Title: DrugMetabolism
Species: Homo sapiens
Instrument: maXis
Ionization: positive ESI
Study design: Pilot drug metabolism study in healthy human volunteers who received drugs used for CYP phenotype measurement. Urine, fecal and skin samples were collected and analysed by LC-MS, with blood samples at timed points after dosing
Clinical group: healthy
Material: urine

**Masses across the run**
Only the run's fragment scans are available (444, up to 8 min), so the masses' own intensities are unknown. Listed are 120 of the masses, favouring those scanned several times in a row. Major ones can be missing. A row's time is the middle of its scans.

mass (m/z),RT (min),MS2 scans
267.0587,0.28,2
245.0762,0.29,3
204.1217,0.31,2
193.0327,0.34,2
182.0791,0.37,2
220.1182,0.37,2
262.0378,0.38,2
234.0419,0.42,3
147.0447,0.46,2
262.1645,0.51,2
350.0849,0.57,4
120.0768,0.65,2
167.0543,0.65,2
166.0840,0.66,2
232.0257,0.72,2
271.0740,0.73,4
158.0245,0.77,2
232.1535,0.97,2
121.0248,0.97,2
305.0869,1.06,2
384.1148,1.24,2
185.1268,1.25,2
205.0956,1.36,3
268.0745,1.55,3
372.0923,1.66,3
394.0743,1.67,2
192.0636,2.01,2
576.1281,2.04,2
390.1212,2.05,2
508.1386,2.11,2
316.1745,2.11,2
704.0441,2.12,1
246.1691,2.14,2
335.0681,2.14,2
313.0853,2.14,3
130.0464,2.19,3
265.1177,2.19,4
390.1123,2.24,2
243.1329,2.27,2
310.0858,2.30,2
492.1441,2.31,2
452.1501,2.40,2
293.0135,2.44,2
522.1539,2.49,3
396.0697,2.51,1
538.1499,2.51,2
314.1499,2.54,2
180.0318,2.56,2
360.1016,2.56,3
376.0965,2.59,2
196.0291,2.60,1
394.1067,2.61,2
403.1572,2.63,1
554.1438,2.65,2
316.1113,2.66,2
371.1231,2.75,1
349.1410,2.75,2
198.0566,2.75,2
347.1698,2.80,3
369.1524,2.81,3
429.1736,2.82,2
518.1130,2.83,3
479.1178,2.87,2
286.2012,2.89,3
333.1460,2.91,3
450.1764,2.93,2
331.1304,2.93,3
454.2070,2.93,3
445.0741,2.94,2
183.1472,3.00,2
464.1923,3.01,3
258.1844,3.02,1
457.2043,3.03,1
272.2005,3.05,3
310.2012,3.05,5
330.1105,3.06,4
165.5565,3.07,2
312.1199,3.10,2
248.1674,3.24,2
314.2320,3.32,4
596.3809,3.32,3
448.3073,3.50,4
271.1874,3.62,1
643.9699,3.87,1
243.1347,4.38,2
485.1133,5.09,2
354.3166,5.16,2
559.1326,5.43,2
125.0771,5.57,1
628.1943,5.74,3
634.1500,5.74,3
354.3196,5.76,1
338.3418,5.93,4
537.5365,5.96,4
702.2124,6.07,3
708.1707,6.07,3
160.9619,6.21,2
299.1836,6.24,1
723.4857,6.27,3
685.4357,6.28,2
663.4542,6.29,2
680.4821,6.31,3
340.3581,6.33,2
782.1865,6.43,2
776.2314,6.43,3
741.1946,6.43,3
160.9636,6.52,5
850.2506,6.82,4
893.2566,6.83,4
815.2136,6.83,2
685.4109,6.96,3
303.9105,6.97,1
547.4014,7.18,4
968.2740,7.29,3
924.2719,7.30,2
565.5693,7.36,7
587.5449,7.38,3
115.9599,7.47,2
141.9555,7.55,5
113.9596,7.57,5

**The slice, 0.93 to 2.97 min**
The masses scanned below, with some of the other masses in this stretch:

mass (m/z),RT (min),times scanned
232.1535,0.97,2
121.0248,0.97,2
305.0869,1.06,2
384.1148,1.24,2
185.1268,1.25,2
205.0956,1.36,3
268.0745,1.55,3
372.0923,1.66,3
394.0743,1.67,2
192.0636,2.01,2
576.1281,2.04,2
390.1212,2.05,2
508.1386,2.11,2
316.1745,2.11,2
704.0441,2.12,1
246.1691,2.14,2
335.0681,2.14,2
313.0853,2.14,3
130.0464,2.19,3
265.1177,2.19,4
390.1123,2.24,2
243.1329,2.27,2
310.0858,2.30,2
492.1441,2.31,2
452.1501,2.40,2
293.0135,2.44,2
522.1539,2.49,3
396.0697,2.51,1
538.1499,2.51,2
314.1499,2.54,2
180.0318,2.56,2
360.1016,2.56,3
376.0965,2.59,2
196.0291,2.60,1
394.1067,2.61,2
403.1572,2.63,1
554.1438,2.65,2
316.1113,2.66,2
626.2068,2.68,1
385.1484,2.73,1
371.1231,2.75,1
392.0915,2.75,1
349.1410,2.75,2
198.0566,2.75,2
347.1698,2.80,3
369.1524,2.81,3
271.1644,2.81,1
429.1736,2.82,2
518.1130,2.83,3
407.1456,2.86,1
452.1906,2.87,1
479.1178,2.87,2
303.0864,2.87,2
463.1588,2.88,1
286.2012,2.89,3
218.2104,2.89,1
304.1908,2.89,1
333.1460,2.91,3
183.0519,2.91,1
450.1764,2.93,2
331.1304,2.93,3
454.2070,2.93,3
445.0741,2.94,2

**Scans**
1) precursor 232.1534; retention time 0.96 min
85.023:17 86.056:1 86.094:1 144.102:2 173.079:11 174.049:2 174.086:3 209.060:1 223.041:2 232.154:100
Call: Ion formula C11H22NO4+; adduct and structure open.

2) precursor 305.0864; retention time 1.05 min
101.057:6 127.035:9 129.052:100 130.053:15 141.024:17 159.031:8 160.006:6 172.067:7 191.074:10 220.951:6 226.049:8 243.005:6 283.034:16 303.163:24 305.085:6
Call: Ion formula C12H17O9+; adduct and structure open. A better scan would help confirm this. Much of the strong signal is not assigned to this ion.

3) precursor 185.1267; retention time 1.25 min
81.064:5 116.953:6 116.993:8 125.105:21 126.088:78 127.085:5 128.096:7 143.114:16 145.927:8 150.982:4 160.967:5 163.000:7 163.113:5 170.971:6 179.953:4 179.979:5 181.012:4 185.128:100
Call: Ion formula C9H17N2O2+; adduct and structure open. A better scan would help confirm this. Much of the strong signal is not assigned to this ion.

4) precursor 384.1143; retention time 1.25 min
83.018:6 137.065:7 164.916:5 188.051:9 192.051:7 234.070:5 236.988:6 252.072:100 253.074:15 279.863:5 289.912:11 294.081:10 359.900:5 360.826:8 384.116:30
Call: Tentatively S-N6-succinyladenosine, O=C(O)CC(Nc1ncnc2c1ncn2C1OC(CO)C(O)C1O)C(=O)O (C14H17N5O8, [M+H]+).
Structure candidates for C14H17N5O8 [M+H]+, most likely first:
S-N6-succinyladenosine, O=C(O)CC(Nc1ncnc2c1ncn2C1OC(CO)C(O)C1O)C(=O)O (0.70)
none of these (0.30)
Annotated peaks:
384.116 = precursor
294.081 = C11H12N5O5+ loss of C3H6O3
252.072 = C9H10N5O4+
234.070 = C7H12N3O6+

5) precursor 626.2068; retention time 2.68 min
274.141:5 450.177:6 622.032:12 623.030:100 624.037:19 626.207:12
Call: Ion formula C28H36NO15+; adduct and structure open. A better scan would help confirm this. Much of the strong signal is not assigned to this ion.

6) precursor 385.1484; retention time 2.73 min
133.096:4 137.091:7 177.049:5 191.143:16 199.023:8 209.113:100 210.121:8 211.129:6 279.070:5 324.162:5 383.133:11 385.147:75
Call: C16H26NaO9+; most likely C16H26O9 as [M+Na]+. No structure assigned. A better scan would help confirm this.
Annotated peaks:
385.147 = precursor
211.129 = C10H20NaO3+
209.113 = C10H18NaO3+
199.023 = C8H7O6+
191.143 = C13H19O+

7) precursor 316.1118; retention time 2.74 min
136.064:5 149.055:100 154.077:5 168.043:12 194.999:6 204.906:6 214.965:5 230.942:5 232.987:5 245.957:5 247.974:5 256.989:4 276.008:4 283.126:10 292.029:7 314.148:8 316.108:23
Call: Ion formula C16H18N3O2S+; adduct and structure open. A better scan would help confirm this. Much of the strong signal is not assigned to this ion.

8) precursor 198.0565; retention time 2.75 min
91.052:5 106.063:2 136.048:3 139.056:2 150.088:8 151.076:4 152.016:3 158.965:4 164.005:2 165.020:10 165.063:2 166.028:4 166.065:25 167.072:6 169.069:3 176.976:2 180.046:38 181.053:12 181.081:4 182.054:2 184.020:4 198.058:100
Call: Ion formula probably C9H12NO2S+.

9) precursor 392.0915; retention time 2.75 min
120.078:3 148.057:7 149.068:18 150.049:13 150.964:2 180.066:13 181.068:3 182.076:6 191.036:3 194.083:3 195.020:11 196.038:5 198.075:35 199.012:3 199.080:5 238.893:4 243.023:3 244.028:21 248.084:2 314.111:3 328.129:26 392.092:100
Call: C17H18N3O6S+; most likely C17H17N3O6S as [M+H]+. No structure assigned. Likely class: Benzimidazoles.
Structure candidates for C17H17N3O6S [M+H]+, most likely first:
COc1ccc2nc(S(=O)(=O)Cc3ncc(C(=O)O)c(OC)c3C)[nH]c2c1 (in silico) (0.17)
none of these (0.83)
Annotated peaks:
392.092 = precursor
328.129 = C17H18N3O4+ loss of O2S
314.111 = C16H16N3O4+ loss of CH2O2S
248.084 = C12H14N3OS+
244.028 = C9H10NO5S+
243.023 = C12H7N2O2S+
198.075 = C9H12NO4+
191.036 = C7H11O4S+
180.066 = C9H10NO3+

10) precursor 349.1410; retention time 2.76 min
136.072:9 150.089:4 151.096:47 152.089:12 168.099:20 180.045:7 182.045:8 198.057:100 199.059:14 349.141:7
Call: Ion formula probably C20H22NaO4+. Another ion of the same compound would help confirm this. Much of the strong signal is not assigned to this ion.

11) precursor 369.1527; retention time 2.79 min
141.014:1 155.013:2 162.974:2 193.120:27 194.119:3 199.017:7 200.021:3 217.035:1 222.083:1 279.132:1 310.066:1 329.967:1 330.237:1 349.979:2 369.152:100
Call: C16H26NaO8+; most likely C16H26O8 as [M+Na]+. No structure assigned.
Annotated peaks:
369.152 = precursor
217.035 = C8H9O7+
193.120 = C10H18NaO2+
141.014 = C4H6NaO4+

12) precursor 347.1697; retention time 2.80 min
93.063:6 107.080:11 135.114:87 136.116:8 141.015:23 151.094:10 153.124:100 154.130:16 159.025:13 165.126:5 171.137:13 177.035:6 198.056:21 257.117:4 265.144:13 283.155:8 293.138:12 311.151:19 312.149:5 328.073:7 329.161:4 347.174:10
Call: Elutes with scan 11, and the two masses fit one molecule, C16H26O8, as [M+Na]+ there and [M+H]+ here. That would make the ion C16H27O8+.

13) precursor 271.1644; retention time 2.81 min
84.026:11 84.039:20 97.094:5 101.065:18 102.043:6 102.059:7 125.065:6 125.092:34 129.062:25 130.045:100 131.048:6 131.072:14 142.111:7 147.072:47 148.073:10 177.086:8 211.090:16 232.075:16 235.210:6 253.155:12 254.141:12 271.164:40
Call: Ion formula C13H23N2O4+; adduct and structure open. A better scan would help confirm this. Much of the strong signal is not assigned to this ion.

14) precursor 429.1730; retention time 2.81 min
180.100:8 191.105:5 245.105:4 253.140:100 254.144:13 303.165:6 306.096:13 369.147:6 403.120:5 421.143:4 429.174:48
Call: Ion formula C18H30NaO10+; adduct and structure open. A better scan would help confirm this.
Annotated peaks:
429.174 = precursor
369.147 = C16H26NaO8+ loss of C2H4O2
253.140 = C12H22NaO4+

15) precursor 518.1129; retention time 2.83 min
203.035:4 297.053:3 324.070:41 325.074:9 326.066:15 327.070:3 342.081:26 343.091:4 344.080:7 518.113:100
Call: Tentatively 1-hydroxymidazolam beta-glucuronide, O=C(O)C1OC(OCc2ncc3n2-c2ccc(Cl)cc2C(c2ccccc2F)=NC3)C(O)C(O)C1O or a related isomer (C24H21ClFN3O7, [M+H]+). Likely class: Benzodiazepines.

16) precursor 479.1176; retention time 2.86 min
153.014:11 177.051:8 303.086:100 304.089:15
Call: Ion formula probably C22H23O12+. A better scan would help confirm this.
Annotated peaks:
303.086 = C16H15O6+

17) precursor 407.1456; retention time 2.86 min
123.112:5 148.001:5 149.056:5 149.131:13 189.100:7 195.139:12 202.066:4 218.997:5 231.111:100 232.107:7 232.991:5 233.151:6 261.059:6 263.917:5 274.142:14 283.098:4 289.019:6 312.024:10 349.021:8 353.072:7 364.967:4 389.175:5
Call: Losses from the precursor: C6H8O6 to 231.111. Candidate ion formulas, none certain: C19H23N2O8+, score 0.21. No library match.

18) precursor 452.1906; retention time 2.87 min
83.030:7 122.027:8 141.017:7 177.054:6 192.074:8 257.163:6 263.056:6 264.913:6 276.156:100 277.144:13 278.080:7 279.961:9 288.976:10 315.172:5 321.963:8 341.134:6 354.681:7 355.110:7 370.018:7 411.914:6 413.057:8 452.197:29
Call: Ion formula probably C22H30NO9+. A better scan would help confirm this.
Annotated peaks:
341.134 = C20H21O5+
277.144 = C16H21O4+
263.056 = C13H11O6+
177.054 = C10H9O3+
141.017 = C6H5O4+

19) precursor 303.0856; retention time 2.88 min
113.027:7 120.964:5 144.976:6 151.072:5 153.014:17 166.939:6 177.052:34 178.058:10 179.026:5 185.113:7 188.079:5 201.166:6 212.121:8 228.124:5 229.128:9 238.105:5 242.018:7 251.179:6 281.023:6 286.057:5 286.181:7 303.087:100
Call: Ion formula probably C16H15O6+.

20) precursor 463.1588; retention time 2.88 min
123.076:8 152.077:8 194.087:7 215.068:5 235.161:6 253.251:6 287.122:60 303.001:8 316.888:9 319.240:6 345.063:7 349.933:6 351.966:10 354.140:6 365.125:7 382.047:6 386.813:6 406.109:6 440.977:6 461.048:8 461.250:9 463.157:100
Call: Ion formula probably C21H28NaO10+. A better scan would help confirm this.

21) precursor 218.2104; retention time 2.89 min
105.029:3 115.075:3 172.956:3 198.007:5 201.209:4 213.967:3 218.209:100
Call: Ion formula probably C12H28NO2+. A better scan would help confirm this.

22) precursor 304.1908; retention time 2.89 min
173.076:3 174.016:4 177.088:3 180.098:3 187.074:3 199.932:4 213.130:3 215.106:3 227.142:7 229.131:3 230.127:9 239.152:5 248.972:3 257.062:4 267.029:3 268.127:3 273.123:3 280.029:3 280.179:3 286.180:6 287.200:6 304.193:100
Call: Losses from the precursor: H2O to 286.180. No confident formula. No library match.

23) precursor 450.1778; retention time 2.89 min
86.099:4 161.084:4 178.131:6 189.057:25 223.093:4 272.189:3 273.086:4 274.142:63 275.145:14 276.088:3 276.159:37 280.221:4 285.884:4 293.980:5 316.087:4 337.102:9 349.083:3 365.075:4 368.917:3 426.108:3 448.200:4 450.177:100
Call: C22H28NO9+; most likely C22H27NO9 as [M+H]+. No structure assigned. A better scan would help confirm this.
Structure candidates for C22H27NO9 [M+H]+, most likely first:
O=C(O)C1OC(Oc2cc(C=CC=CC(=O)N3CCCCC3)ccc2O)C(O)C(O)C1O (0.18)
O=C(O)C1OC(Oc2ccc(C=CC=CC(=O)N3CCCCC3)cc2O)C(O)C(O)C1O (in silico) (0.06)
none of these (0.76)
Annotated peaks:
450.177 = precursor
337.102 = C20H17O5+
276.159 = C16H22NO3+
276.088 = C14H14NO5+
274.142 = C16H20NO3+

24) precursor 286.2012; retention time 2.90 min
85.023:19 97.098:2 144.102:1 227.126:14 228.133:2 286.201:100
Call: Ion formula C15H28NO4+; adduct and structure open.

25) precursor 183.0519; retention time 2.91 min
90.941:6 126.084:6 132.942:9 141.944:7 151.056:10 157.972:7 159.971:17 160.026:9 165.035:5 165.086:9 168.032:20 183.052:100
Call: Likely inorganic or metal-containing ion. A better scan would help confirm this.

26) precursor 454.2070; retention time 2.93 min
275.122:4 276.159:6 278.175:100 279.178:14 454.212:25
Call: C22H32NO9+; most likely C22H31NO9 as [M+H]+. No structure assigned. A better scan would help confirm this.
Structure candidates for C22H31NO9 [M+H]+, most likely first:
O=C(O)C1OC(Oc2cc(CCCCC(=O)N3CCCCC3)ccc2O)C(O)C(O)C1O (in silico) (0.07)
O=C(O)C1OC(Oc2ccc(CCCCC(=O)N3CCCCC3)cc2O)C(O)C(O)C1O (in silico) (0.07)
none of these (0.86)
Annotated peaks:
278.175 = C16H24NO3+
276.159 = C16H22NO3+

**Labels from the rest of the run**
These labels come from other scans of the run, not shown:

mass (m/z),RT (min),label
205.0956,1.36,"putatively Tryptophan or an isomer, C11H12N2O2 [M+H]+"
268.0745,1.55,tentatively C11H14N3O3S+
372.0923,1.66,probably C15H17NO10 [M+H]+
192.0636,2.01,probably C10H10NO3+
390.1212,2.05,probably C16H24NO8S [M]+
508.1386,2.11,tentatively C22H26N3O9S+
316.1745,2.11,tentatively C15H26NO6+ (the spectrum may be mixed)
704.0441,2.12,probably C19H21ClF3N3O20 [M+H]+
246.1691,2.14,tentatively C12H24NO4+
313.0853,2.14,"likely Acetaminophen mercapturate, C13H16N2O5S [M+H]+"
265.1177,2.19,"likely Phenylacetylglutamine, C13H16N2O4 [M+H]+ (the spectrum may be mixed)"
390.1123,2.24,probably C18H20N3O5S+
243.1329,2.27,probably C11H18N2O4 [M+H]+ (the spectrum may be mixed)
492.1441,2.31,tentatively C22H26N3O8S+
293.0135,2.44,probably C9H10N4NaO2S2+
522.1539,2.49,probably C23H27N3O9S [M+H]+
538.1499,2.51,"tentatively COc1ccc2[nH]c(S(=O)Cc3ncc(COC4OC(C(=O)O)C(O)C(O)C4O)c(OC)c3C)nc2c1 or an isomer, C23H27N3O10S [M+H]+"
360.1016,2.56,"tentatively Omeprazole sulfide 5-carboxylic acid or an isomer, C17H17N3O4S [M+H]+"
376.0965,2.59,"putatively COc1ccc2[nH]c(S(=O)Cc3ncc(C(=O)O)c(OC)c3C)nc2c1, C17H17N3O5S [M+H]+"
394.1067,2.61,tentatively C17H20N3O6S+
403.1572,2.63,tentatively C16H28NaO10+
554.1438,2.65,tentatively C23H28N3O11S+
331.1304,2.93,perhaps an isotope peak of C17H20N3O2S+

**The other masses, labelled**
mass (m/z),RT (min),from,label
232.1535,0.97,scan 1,probably C11H22NO4+
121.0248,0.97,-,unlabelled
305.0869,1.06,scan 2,probably C12H17O9+ (the spectrum may be mixed)
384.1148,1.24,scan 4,"tentatively S-N6-succinyladenosine, C14H17N5O8 [M+H]+"
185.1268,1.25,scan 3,probably C9H17N2O2+ (the spectrum may be mixed)
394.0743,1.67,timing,probably [M+Na]+ of the molecule that gives 372.0923 (C15H17NO10)
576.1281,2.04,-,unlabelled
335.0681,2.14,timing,probably [M+Na]+ of the molecule that gives 313.0853 (likely Acetaminophen mercapturate)
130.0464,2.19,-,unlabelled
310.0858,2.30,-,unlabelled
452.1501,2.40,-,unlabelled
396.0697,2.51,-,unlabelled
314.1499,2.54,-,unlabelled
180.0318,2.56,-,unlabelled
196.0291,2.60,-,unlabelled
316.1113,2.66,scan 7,probably C16H18N3O2S+ (the spectrum may be mixed)
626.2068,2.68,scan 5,probably C28H36NO15+ (the spectrum may be mixed)
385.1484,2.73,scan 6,probably C16H26O9 [M+Na]+
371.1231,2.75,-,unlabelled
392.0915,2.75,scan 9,probably C17H17N3O6S [M+H]+
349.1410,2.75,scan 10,tentatively C20H22NaO4+ (the spectrum may be mixed)
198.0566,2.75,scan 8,tentatively C9H12NO2S+
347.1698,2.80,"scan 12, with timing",probably [M+H]+ of the molecule that gives 369.1524 (C16H26O8)
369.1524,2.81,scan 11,probably C16H26O8 [M+Na]+
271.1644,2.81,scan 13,probably C13H23N2O4+ (the spectrum may be mixed)
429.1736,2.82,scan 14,probably C18H30NaO10+
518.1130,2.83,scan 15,"tentatively 1-hydroxymidazolam beta-glucuronide or an isomer, C24H21ClFN3O7 [M+H]+"
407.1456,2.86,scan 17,unlabelled
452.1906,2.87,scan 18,tentatively C22H30NO9+
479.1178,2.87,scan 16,tentatively C22H23O12+
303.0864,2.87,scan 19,tentatively C16H15O6+
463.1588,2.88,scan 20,tentatively C21H28NaO10+
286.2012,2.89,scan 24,probably C15H28NO4+
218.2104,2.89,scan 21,tentatively C12H28NO2+
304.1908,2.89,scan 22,unlabelled
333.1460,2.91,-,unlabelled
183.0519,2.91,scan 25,probably an inorganic or metal-containing ion
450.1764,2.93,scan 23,probably C22H27NO9 [M+H]+
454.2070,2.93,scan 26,probably C22H31NO9 [M+H]+
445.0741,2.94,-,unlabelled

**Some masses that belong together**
- At 1.66 min, 2 masses probably come from one molecule, C15H17NO10: 372.0923 [M+H]+ and 394.0743 [M+Na]+.
- At 2.14 min, 2 masses probably come from one molecule, likely Acetaminophen mercapturate (C13H16N2O5S): 313.0853 [M+H]+ and 335.0681 [M+Na]+.
- At 2.81 min, 2 masses probably come from one molecule, C16H26O8: 369.1524 [M+Na]+ and 347.1698 [M+H]+.